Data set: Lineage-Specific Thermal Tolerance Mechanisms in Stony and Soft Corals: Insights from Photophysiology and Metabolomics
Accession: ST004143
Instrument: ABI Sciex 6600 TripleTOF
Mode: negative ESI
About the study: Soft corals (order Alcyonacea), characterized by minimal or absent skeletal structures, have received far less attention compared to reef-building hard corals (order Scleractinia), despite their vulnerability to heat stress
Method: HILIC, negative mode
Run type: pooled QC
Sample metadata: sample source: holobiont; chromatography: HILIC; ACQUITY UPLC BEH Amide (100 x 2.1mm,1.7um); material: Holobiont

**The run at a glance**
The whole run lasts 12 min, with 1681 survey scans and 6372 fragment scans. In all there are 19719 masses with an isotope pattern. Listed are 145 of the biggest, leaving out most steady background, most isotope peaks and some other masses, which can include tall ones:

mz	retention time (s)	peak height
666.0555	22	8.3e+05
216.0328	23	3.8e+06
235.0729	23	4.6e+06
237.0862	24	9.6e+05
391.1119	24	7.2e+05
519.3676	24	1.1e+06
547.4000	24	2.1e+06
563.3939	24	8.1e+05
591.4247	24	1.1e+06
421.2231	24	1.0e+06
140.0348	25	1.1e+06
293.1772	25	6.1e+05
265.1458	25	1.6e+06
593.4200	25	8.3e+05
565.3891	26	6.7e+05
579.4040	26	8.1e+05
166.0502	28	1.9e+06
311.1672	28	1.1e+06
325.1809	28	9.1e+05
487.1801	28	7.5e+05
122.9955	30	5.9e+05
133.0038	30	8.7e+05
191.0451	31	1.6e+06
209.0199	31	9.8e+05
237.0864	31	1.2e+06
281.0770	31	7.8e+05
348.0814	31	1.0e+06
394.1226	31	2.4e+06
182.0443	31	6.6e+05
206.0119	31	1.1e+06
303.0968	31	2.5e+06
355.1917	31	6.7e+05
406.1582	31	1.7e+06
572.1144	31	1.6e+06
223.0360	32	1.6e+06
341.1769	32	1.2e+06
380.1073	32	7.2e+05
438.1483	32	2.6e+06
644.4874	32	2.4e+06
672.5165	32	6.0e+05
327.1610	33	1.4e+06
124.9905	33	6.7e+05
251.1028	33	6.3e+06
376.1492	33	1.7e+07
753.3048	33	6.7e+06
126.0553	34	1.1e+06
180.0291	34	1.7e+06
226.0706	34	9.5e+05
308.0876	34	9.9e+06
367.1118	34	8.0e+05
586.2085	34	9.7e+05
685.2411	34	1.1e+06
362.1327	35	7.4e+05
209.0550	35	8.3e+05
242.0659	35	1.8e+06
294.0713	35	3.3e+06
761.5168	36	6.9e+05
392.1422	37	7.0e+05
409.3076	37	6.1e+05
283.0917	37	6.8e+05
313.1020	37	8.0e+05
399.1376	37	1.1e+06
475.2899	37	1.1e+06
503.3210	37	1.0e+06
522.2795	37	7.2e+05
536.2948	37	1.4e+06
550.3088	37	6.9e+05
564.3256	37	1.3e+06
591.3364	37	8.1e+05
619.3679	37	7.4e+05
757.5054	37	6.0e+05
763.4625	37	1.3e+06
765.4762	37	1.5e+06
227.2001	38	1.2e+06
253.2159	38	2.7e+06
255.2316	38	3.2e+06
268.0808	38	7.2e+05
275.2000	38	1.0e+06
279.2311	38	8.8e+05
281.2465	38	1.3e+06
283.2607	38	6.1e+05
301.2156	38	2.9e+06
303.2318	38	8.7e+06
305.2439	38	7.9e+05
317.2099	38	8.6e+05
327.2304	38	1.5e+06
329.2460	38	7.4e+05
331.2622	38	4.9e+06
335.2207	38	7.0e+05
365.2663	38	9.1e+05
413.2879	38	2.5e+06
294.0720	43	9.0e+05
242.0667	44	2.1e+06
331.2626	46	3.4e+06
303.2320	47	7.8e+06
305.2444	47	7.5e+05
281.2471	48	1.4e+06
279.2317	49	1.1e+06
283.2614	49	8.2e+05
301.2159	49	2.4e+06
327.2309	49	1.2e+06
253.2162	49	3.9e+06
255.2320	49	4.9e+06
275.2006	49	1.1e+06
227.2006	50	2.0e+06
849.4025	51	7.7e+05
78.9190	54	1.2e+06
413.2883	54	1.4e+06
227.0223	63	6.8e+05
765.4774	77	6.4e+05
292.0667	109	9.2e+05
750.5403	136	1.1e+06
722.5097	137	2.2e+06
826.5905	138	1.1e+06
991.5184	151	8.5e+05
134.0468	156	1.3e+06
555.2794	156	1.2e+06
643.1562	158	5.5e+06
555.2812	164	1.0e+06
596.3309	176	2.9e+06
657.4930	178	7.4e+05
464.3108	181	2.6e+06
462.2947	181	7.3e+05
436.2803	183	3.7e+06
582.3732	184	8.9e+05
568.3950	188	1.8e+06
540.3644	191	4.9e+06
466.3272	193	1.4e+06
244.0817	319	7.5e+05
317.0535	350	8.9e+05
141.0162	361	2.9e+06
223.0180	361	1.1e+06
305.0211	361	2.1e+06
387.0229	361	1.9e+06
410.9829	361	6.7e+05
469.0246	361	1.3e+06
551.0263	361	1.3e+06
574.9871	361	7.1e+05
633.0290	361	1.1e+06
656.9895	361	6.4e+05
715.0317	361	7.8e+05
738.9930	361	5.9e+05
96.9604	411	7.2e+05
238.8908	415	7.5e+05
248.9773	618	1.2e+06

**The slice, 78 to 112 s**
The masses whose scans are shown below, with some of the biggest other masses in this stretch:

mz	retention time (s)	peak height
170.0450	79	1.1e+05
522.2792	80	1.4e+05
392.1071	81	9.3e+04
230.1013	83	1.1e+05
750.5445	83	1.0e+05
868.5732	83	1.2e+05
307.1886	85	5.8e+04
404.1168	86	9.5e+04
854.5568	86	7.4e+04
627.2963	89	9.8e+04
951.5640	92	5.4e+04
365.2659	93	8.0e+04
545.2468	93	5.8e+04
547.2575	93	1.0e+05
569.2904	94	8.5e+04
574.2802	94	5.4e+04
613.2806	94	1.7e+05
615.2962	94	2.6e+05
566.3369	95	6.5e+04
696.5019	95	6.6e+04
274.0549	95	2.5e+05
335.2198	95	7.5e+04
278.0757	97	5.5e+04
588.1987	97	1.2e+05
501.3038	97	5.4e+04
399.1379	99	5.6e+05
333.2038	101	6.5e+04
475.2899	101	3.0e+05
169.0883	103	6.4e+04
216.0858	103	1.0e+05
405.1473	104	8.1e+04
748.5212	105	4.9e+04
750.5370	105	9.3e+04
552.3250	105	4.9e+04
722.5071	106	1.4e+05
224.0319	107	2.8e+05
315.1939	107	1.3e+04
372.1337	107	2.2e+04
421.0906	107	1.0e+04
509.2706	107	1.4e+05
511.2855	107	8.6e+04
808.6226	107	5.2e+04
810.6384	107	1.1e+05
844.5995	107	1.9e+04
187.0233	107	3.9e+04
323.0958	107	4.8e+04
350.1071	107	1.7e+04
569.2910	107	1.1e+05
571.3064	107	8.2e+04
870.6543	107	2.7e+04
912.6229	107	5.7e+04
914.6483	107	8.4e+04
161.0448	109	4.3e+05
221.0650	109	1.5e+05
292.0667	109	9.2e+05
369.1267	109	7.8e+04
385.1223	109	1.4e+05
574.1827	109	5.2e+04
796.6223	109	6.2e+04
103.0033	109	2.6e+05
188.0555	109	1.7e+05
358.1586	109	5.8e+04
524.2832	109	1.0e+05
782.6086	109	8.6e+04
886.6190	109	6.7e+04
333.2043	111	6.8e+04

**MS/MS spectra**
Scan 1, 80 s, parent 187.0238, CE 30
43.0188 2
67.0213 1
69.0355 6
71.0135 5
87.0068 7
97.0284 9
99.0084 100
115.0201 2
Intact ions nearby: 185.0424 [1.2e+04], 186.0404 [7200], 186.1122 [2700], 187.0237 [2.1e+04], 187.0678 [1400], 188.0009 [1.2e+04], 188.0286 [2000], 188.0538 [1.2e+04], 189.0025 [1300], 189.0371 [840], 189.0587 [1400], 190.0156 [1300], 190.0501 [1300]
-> Ion formula C7H7O6-; adduct and structure open. Estimated probability 1.00.
Assigned peaks:
  m/z 69.0355 C4H5O-
  m/z 71.0135 C3H3O2-
  m/z 87.0068 C3H3O3-
  m/z 97.0284 C5H5O2- (C2H2O4 lost)
  m/z 99.0084 C4H3O3- (C3H4O3 lost)

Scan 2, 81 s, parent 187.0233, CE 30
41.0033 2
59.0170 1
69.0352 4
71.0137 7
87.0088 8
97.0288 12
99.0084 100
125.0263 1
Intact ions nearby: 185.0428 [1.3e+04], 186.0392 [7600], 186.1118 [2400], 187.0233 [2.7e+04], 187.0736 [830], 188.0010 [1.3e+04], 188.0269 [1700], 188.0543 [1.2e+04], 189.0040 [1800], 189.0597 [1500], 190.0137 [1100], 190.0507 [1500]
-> Ion formula C7H7O6-; adduct and structure open. Estimated probability 1.00.
Assigned peaks:
  m/z 69.0352 C4H5O-
  m/z 71.0137 C3H3O2-
  m/z 87.0088 C3H3O3-
  m/z 97.0288 C5H5O2- (C2H2O4 lost)
  m/z 99.0084 C4H3O3- (C3H4O3 lost)

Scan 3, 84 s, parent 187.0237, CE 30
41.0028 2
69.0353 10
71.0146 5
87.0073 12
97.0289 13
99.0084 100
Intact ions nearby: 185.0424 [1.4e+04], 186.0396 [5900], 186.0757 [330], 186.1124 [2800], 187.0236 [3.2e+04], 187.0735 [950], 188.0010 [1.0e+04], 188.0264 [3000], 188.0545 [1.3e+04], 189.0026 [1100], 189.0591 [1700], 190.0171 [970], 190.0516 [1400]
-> Ion formula C7H7O6-; adduct and structure open. Estimated probability 1.00.
Assigned peaks:
  m/z 69.0353 C4H5O-
  m/z 71.0146 C3H3O2-
  m/z 87.0073 C3H3O3-
  m/z 97.0289 C5H5O2- (C2H2O4 lost)
  m/z 99.0084 C4H3O3- (C3H4O3 lost)

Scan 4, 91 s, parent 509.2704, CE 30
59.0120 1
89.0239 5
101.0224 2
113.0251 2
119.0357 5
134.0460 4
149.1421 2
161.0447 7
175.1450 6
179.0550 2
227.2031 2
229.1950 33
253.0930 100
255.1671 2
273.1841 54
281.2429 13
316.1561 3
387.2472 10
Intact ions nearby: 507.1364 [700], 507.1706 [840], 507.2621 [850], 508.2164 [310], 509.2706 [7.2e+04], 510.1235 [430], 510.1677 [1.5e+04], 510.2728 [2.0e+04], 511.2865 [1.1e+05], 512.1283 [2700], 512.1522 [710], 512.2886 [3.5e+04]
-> Probably MGMG 18:5, C27H42O9, as [M-H]-. Estimated probability 0.80.
Assigned peaks:
  m/z 89.0239 C3H5O3-
  m/z 119.0357 C4H7O4-
  m/z 161.0447 C6H9O5-
  m/z 229.1950 C17H25-
  m/z 253.0930 C9H17O8-
  m/z 273.1841 C18H25O2-

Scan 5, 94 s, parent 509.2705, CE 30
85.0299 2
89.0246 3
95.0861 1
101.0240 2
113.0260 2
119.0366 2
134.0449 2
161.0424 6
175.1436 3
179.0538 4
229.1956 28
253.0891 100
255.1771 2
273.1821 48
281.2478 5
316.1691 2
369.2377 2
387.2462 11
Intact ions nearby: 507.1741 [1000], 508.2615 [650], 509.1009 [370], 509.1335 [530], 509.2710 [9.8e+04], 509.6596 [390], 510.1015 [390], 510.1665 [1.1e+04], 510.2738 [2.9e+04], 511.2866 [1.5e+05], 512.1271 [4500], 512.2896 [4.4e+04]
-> Probably MGMG 18:5, C27H42O9, as [M-H]-. Estimated probability 0.80.
Assigned peaks:
  m/z 179.0538 C6H11O6-
  m/z 229.1956 C17H25-
  m/z 253.0891 C16H13O3-
  m/z 281.2478 C18H33O2-

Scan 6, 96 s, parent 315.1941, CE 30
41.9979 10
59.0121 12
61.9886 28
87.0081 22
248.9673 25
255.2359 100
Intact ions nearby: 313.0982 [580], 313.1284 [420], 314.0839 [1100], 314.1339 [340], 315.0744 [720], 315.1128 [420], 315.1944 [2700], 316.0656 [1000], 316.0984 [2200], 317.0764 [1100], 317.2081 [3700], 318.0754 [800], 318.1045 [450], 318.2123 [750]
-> Ion formula C20H27O3-; adduct and structure open. This scan alone may not settle the call. Much of the strong signal is not assigned to this ion.

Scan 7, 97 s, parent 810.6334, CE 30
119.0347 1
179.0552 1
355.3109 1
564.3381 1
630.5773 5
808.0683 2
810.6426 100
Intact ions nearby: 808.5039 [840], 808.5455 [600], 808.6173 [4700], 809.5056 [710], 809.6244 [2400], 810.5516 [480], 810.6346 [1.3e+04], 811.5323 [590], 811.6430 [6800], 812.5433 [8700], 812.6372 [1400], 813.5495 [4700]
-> Probably HexCer 41:2;O3, C47H89NO9, as [M-H]-. Estimated probability 0.76.
Assigned peaks:
  m/z 119.0347 C4H7O4-
  m/z 179.0552 C6H11O6-
  m/z 630.5773 C41H76NO3-
  m/z 810.6426 C47H88NO9- (precursor)

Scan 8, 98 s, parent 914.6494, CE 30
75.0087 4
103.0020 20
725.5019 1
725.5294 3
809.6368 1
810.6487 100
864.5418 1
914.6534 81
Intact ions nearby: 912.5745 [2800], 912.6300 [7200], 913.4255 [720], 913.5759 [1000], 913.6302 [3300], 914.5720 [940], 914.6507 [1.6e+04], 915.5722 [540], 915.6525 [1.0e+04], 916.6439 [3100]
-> Ion formula probably C50H93NO11P-. Another ion of the same compound would help confirm this.

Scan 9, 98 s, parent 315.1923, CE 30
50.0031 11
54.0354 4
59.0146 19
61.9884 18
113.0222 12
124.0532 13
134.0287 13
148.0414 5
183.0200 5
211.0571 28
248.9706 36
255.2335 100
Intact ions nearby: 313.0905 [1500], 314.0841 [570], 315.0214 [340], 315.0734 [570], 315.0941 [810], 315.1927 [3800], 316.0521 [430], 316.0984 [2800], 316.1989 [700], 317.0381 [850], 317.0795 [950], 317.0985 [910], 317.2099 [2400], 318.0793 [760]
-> Ion formula C20H27O3-; adduct and structure open. This scan alone may not settle the call. Much of the strong signal is not assigned to this ion.

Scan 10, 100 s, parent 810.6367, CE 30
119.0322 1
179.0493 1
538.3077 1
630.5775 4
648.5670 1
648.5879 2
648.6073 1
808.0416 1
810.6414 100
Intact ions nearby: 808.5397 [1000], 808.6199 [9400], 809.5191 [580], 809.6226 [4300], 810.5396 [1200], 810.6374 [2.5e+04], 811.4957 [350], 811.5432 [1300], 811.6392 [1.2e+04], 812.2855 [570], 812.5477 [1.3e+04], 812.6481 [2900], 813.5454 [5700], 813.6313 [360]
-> Ion formula probably C47H88NO9-. Estimated probability 0.54.
Assigned peaks:
  m/z 179.0493 C13H7O-
  m/z 630.5775 C41H76NO3-
  m/z 648.5670 C44H74NO2-
  m/z 648.5879 C41H78NO4-
  m/z 648.6073 C45H78NO-
  m/z 810.6414 C47H88NO9- (precursor)

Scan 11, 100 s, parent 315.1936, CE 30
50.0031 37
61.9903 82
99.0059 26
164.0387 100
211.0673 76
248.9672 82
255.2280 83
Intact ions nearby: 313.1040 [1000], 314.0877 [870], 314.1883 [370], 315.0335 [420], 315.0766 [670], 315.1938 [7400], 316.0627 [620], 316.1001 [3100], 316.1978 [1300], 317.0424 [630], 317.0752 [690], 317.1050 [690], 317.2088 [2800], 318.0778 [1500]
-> Ion formula C20H27O3-; adduct and structure open. This scan alone may not settle the call. Much of the strong signal is not assigned to this ion.

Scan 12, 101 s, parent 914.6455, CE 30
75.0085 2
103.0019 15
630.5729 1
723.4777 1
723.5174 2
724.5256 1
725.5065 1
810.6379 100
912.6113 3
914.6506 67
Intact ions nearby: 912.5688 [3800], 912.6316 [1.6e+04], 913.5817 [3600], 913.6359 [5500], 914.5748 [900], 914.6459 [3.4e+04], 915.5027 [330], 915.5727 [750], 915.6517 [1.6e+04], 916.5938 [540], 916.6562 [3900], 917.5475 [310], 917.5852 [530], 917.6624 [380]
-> Ion formula probably C50H93NO11P-. Another ion of the same compound would help confirm this. Estimated probability 0.69.
Assigned peaks:
  m/z 103.0019 C3H3O4-
  m/z 914.6506 C50H93NO11P- (precursor)

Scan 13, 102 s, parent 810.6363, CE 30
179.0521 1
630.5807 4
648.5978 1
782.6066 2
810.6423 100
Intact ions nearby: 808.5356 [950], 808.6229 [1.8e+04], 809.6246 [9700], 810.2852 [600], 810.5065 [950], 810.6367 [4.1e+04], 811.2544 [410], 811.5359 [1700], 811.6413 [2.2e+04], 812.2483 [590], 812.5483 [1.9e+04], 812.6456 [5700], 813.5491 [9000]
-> Appears at about the same time as scan 12, which has this ion among its fragments, so it may be a piece formed before the scan. Going by this scan only: Ion formula C47H86NO9-; adduct and structure open. Estimated probability 0.90. Class: Sphingolipids. The selected precursor is its M+2 isotope peak.

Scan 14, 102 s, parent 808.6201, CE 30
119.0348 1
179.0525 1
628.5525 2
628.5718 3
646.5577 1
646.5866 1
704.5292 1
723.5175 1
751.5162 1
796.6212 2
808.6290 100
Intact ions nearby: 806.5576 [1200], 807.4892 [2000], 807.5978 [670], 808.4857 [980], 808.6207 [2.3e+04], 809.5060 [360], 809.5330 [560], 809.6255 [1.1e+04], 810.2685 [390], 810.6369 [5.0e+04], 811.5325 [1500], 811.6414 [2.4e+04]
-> C47H86NO9-; most likely C47H87NO9 as [M-H]-. No structure assigned. This scan alone may not settle the call. Estimated probability 0.90.
Assigned peaks:
  m/z 119.0348 C4H7O4-
  m/z 628.5718 C41H74NO3-
  m/z 646.5866 C45H76NO-
  m/z 808.6290 C47H86NO9- (precursor)

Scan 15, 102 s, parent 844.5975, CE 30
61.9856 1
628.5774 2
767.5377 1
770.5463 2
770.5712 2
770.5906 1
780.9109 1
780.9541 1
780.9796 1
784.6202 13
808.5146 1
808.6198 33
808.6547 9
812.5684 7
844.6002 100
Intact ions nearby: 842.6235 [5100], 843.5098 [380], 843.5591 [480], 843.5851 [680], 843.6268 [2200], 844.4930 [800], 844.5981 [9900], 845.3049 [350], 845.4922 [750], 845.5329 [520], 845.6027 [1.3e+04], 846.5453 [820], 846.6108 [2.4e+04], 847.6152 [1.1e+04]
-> Appears at about the same time as scan 14, and the two masses fit one molecule, C47H87NO9, as [M-H]- there and [M+Cl]- here. Going by this scan only: Precursor loses CH4O to 812.5684, HCl to 808.6198.

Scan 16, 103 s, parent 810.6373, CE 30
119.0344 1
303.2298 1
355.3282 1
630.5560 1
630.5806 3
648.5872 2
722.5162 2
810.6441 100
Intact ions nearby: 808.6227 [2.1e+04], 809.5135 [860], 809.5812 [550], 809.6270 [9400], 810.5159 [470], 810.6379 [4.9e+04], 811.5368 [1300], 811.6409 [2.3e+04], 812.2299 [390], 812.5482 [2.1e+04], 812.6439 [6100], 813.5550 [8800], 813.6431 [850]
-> Appears at about the same time as scan 12, which has this ion among its fragments, so it may be a piece broken off in the ion source. Going by this scan only: C47H88NO9-; most likely C47H89NO9 as [M-H]-. No structure assigned. This scan alone may not settle the call. Estimated probability 0.89.
Assigned peaks:
  m/z 119.0344 C4H7O4-
  m/z 303.2298 C20H31O2-
  m/z 630.5560 C44H72NO-
  m/z 630.5806 C41H76NO3-
  m/z 648.5872 C41H78NO4-
  m/z 810.6441 C47H88NO9- (precursor)

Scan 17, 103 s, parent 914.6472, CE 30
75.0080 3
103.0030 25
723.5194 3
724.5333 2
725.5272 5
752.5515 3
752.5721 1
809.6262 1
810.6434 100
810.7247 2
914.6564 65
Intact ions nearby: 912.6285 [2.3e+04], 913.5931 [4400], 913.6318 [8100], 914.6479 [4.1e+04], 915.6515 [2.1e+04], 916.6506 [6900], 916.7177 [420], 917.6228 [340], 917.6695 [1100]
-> Ion formula probably C50H93NO11P-. Another ion of the same compound would help confirm this.

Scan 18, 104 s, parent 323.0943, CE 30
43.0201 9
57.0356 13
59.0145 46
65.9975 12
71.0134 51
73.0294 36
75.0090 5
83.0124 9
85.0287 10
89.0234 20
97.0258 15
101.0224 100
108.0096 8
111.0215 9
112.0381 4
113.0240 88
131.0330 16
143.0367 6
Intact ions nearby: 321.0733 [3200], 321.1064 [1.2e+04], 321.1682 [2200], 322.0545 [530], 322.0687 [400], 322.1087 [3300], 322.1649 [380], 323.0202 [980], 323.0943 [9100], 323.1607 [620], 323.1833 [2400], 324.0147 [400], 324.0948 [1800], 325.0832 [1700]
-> Ion formula C12H19O10-; adduct and structure open. May be an in-source fragment. Estimated probability 0.95.
Assigned peaks:
  m/z 43.0201 C2H3O-
  m/z 57.0356 C3H5O-
  m/z 59.0145 C2H3O2-
  m/z 71.0134 C3H3O2-
  m/z 73.0294 C3H5O2-
  m/z 75.0090 C2H3O3-
  m/z 83.0124 C4H3O2-
  m/z 85.0287 C4H5O2-
  m/z 89.0234 C3H5O3-
  m/z 101.0224 C4H5O3-
  m/z 113.0240 C5H5O3-
  m/z 131.0330 C5H7O4-

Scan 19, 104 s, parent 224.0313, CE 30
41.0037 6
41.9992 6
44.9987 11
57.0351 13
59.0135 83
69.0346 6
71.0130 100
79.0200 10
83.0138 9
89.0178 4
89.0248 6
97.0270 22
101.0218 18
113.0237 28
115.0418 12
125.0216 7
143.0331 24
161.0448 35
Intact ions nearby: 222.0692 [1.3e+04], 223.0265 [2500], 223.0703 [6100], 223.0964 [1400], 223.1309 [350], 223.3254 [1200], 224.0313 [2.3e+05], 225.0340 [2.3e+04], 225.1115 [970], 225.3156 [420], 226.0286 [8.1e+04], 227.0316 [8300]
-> Ion formula probably C7H11ClNO5-. Estimated probability 0.53.
Assigned peaks:
  m/z 41.0037 C2HO-
  m/z 41.9992 CNO-
  m/z 44.9987 CHO2-
  m/z 57.0351 C3H5O-
  m/z 59.0135 C2H3O2-
  m/z 69.0346 C4H5O-
  m/z 71.0130 C3H3O2-
  m/z 79.0200 C5H3O-
  m/z 83.0138 C4H3O2-
  m/z 89.0248 C3H5O3-
  m/z 113.0237 C5H5O3-
  m/z 115.0418 C5H7O3-
  m/z 143.0331 C6H7O4- (CH4ClNO lost)
  m/z 161.0448 C6H9O5- (CH2ClN lost)

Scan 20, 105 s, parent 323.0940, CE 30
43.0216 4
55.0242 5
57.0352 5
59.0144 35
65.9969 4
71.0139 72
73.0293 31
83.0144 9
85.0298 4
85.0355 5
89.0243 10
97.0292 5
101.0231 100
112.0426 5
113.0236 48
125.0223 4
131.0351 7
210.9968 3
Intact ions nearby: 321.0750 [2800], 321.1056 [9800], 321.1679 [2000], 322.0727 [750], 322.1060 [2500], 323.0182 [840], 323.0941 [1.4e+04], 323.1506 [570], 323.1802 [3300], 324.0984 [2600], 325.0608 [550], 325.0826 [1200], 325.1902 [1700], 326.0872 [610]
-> Ion formula C12H19O10-; adduct and structure open. May be an in-source fragment. Estimated probability 0.95.
Assigned peaks:
  m/z 57.0352 C3H5O-
  m/z 59.0144 C2H3O2-
  m/z 71.0139 C3H3O2-
  m/z 73.0293 C3H5O2-
  m/z 83.0144 C4H3O2-
  m/z 89.0243 C3H5O3-
  m/z 97.0292 C5H5O2-
  m/z 101.0231 C4H5O3-
  m/z 113.0236 C5H5O3-
  m/z 131.0351 C5H7O4-

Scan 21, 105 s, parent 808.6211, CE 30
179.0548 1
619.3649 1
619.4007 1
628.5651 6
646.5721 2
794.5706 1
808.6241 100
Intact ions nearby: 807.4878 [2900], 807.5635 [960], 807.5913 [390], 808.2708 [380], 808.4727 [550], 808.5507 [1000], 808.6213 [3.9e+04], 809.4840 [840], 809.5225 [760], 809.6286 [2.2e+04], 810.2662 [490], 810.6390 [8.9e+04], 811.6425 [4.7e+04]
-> C47H86NO9-; most likely C47H87NO9 as [M-H]-. No structure assigned. Estimated probability 0.96.
Assigned peaks:
  m/z 179.0548 C6H11O6-
  m/z 628.5651 C41H74NO3-
  m/z 646.5721 C41H76NO4-
  m/z 808.6241 C47H86NO9- (precursor)

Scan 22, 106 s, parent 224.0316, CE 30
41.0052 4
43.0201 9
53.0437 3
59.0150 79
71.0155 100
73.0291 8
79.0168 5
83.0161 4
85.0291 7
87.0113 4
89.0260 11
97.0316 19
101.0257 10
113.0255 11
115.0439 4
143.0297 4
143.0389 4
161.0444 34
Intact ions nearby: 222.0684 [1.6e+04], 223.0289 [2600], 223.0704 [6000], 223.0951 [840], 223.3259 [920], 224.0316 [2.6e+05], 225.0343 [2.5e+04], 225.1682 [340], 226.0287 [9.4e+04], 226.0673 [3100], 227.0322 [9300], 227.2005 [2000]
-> Ion formula probably C7H11ClNO5-. Estimated probability 0.53.
Assigned peaks:
  m/z 43.0201 C2H3O-
  m/z 59.0150 C2H3O2-
  m/z 71.0155 C3H3O2-
  m/z 73.0291 C3H5O2-
  m/z 85.0291 C4H5O2-
  m/z 89.0260 C3H5O3-
  m/z 101.0257 C4H5O3-
  m/z 113.0255 C5H5O3-
  m/z 161.0444 C6H9O5- (CH2ClN lost)

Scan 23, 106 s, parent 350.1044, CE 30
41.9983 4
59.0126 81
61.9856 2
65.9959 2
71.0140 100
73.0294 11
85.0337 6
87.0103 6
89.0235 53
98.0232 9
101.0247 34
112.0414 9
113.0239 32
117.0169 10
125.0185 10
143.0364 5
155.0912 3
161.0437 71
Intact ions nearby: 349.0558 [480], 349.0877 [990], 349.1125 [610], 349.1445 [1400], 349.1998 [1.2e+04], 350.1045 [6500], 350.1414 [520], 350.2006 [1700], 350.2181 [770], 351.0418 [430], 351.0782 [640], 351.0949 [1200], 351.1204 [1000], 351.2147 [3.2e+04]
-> Ion formula probably C13H20NO10-. Estimated probability 0.80.
Assigned peaks:
  m/z 41.9983 CNO-
  m/z 59.0126 C2H3O2-
  m/z 71.0140 C3H3O2-
  m/z 73.0294 C3H5O2-
  m/z 87.0103 C3H3O3-
  m/z 89.0235 C3H5O3-
  m/z 98.0232 C4H4NO2-
  m/z 101.0247 C4H5O3-
  m/z 112.0414 C5H6NO2-
  m/z 113.0239 C5H5O3-
  m/z 143.0364 C6H7O4-
  m/z 161.0437 C6H9O5-

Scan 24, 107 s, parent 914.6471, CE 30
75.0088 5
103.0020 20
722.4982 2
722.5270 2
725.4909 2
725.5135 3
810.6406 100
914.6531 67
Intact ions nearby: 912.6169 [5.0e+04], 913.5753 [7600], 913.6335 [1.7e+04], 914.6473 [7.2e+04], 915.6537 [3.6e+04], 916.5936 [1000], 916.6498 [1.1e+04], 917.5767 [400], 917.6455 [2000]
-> Ion formula probably C50H93NO11P-. Another ion of the same compound would help confirm this. Estimated probability 0.52.
Assigned peaks:
  m/z 75.0088 C2H3O3-
  m/z 103.0020 C3H3O4-
  m/z 914.6531 C50H93NO11P- (precursor)

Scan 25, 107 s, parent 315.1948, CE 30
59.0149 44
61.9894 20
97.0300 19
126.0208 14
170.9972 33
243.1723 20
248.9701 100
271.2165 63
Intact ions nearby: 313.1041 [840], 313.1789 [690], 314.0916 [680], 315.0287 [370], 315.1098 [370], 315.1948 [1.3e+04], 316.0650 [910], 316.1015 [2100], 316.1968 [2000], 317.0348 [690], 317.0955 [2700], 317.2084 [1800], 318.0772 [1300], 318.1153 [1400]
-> Ion formula C20H27O3-; adduct and structure open. This scan alone may not settle the call. Much of the strong signal is not assigned to this ion.

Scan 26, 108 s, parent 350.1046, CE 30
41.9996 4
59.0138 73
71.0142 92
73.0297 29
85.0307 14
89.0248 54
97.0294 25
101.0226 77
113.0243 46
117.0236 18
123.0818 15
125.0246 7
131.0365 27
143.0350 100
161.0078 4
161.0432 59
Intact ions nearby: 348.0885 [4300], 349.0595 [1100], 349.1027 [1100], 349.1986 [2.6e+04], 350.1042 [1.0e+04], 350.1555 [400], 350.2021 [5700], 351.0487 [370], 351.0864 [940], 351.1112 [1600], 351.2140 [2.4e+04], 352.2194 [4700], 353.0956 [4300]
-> Ion formula probably C13H20NO10-. Estimated probability 0.80.
Assigned peaks:
  m/z 41.9996 CNO-
  m/z 59.0138 C2H3O2-
  m/z 71.0142 C3H3O2-
  m/z 73.0297 C3H5O2-
  m/z 85.0307 C4H5O2-
  m/z 89.0248 C3H5O3-
  m/z 97.0294 C5H5O2-
  m/z 101.0226 C4H5O3-
  m/z 113.0243 C5H5O3-
  m/z 123.0818 C8H11O-
  m/z 125.0246 C6H5O3-
  m/z 131.0365 C5H7O4-
  m/z 143.0350 C6H7O4-
  m/z 161.0078 C5H5O6-

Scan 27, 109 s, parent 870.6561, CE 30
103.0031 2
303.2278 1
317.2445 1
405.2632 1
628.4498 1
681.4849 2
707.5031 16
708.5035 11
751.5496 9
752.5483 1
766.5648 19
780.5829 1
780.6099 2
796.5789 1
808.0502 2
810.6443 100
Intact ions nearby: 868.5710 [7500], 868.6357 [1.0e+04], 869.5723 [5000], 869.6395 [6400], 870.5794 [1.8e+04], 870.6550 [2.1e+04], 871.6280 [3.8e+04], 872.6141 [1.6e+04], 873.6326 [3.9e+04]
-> Comes out with scan 7, and together they fit one molecule, C47H89NO9, as [M-H]- there and [M+CH3COO]- here. That would make the ion C49H92NO11-.
Assigned peaks:
  m/z 810.6443 C47H88NO9- (C2H4O2 lost)

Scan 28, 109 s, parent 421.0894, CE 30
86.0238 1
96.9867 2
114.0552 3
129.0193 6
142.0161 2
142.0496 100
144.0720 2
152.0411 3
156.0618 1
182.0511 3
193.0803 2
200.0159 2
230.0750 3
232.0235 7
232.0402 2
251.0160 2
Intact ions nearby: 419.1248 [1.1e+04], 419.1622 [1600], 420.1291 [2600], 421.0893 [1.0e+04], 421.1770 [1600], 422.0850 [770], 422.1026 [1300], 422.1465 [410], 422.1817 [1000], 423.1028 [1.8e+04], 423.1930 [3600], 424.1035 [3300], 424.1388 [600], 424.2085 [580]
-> Tentative formulas, best first: C19H21N2O5S2- 0.21.

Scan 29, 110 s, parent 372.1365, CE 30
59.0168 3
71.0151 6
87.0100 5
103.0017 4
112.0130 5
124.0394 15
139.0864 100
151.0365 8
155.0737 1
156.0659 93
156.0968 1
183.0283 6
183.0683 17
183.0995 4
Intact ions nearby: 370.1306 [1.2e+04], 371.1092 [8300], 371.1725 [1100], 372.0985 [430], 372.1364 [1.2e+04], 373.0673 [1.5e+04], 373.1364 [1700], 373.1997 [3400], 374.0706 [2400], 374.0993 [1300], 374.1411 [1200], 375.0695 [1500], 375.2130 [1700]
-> Low-mass fragments fit 87.0100 C3H3O3-, 71.0151 C3H3O2-.

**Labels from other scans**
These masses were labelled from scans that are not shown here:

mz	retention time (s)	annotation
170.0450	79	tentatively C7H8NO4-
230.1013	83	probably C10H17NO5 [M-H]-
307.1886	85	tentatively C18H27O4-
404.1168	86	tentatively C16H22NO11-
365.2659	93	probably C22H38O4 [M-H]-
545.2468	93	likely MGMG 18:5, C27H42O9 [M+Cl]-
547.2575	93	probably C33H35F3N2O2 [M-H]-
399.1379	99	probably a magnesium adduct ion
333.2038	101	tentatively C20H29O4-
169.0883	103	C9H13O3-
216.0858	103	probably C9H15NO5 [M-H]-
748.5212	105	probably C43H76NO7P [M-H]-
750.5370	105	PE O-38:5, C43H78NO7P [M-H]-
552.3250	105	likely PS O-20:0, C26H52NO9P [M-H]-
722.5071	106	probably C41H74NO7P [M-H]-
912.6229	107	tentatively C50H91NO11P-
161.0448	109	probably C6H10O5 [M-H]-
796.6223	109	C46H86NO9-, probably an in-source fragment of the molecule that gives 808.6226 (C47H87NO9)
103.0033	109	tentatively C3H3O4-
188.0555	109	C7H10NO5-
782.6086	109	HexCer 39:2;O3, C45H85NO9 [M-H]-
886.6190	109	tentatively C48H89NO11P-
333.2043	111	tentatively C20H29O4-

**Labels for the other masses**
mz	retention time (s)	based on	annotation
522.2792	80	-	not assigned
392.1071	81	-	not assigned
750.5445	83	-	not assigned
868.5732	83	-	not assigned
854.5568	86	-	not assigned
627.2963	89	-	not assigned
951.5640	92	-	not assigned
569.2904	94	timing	probably [M+CH3COO]- of the molecule that gives 545.2468 (likely MGMG 18:5)
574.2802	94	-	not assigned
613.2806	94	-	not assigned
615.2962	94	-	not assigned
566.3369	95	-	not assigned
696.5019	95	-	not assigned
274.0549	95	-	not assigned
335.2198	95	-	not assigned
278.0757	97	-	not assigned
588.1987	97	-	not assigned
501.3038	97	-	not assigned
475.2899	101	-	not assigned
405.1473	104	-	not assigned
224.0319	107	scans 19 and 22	tentatively C7H11ClNO5-
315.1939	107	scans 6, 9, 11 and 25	probably C20H27O3- (the spectrum may be mixed)
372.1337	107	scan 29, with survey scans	probably an isotope peak of 369.1267
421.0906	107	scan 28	not assigned
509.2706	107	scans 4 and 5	likely MGMG 18:5, C27H42O9 [M-H]-
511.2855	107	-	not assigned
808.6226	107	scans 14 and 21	probably C47H87NO9 [M-H]-
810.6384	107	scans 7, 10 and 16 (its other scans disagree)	likely HexCer 41:2;O3, C47H89NO9 [M-H]-
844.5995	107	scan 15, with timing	probably [M+Cl]- of the molecule that gives 808.6226 (C47H87NO9)
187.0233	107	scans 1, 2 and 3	C7H7O6-
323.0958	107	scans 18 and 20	C12H19O10-
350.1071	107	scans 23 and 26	tentatively C13H20NO10-
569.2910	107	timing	probably [M+CH3COO]- of the molecule that gives 509.2706 (likely MGMG 18:5)
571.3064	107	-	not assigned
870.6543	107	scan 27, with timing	probably [M+CH3COO]- of the molecule that gives 810.6384 (likely HexCer 41:2;O3)
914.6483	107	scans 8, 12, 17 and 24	tentatively C50H93NO11P-
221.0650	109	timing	probably [M+CH3COO]- of the molecule that gives 161.0448 (C6H10O5)
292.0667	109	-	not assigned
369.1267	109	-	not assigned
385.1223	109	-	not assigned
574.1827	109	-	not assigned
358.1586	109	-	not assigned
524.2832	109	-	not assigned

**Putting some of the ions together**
- At 93 s, 2 masses probably come from one molecule, likely MGMG 18:5 (C27H42O9): 545.2468 [M+Cl]- and 569.2904 [M+CH3COO]-.
- At 107 s, 2 masses probably come from one molecule, likely MGMG 18:5 (C27H42O9): 509.2706 [M-H]- and 569.2910 [M+CH3COO]-.
- At 107 s, 2 masses probably come from one molecule, likely HexCer 41:2;O3 (C47H89NO9): 810.6384 [M-H]- and 870.6543 [M+CH3COO]-.
- At 107 s, 3 masses probably come from one molecule, C47H87NO9: 808.6226 [M-H]-, 844.5995 [M+Cl]- and 796.6223 fragment.
- At 109 s, 2 masses probably come from one molecule, C6H10O5: 161.0448 [M-H]- and 221.0650 [M+CH3COO]-.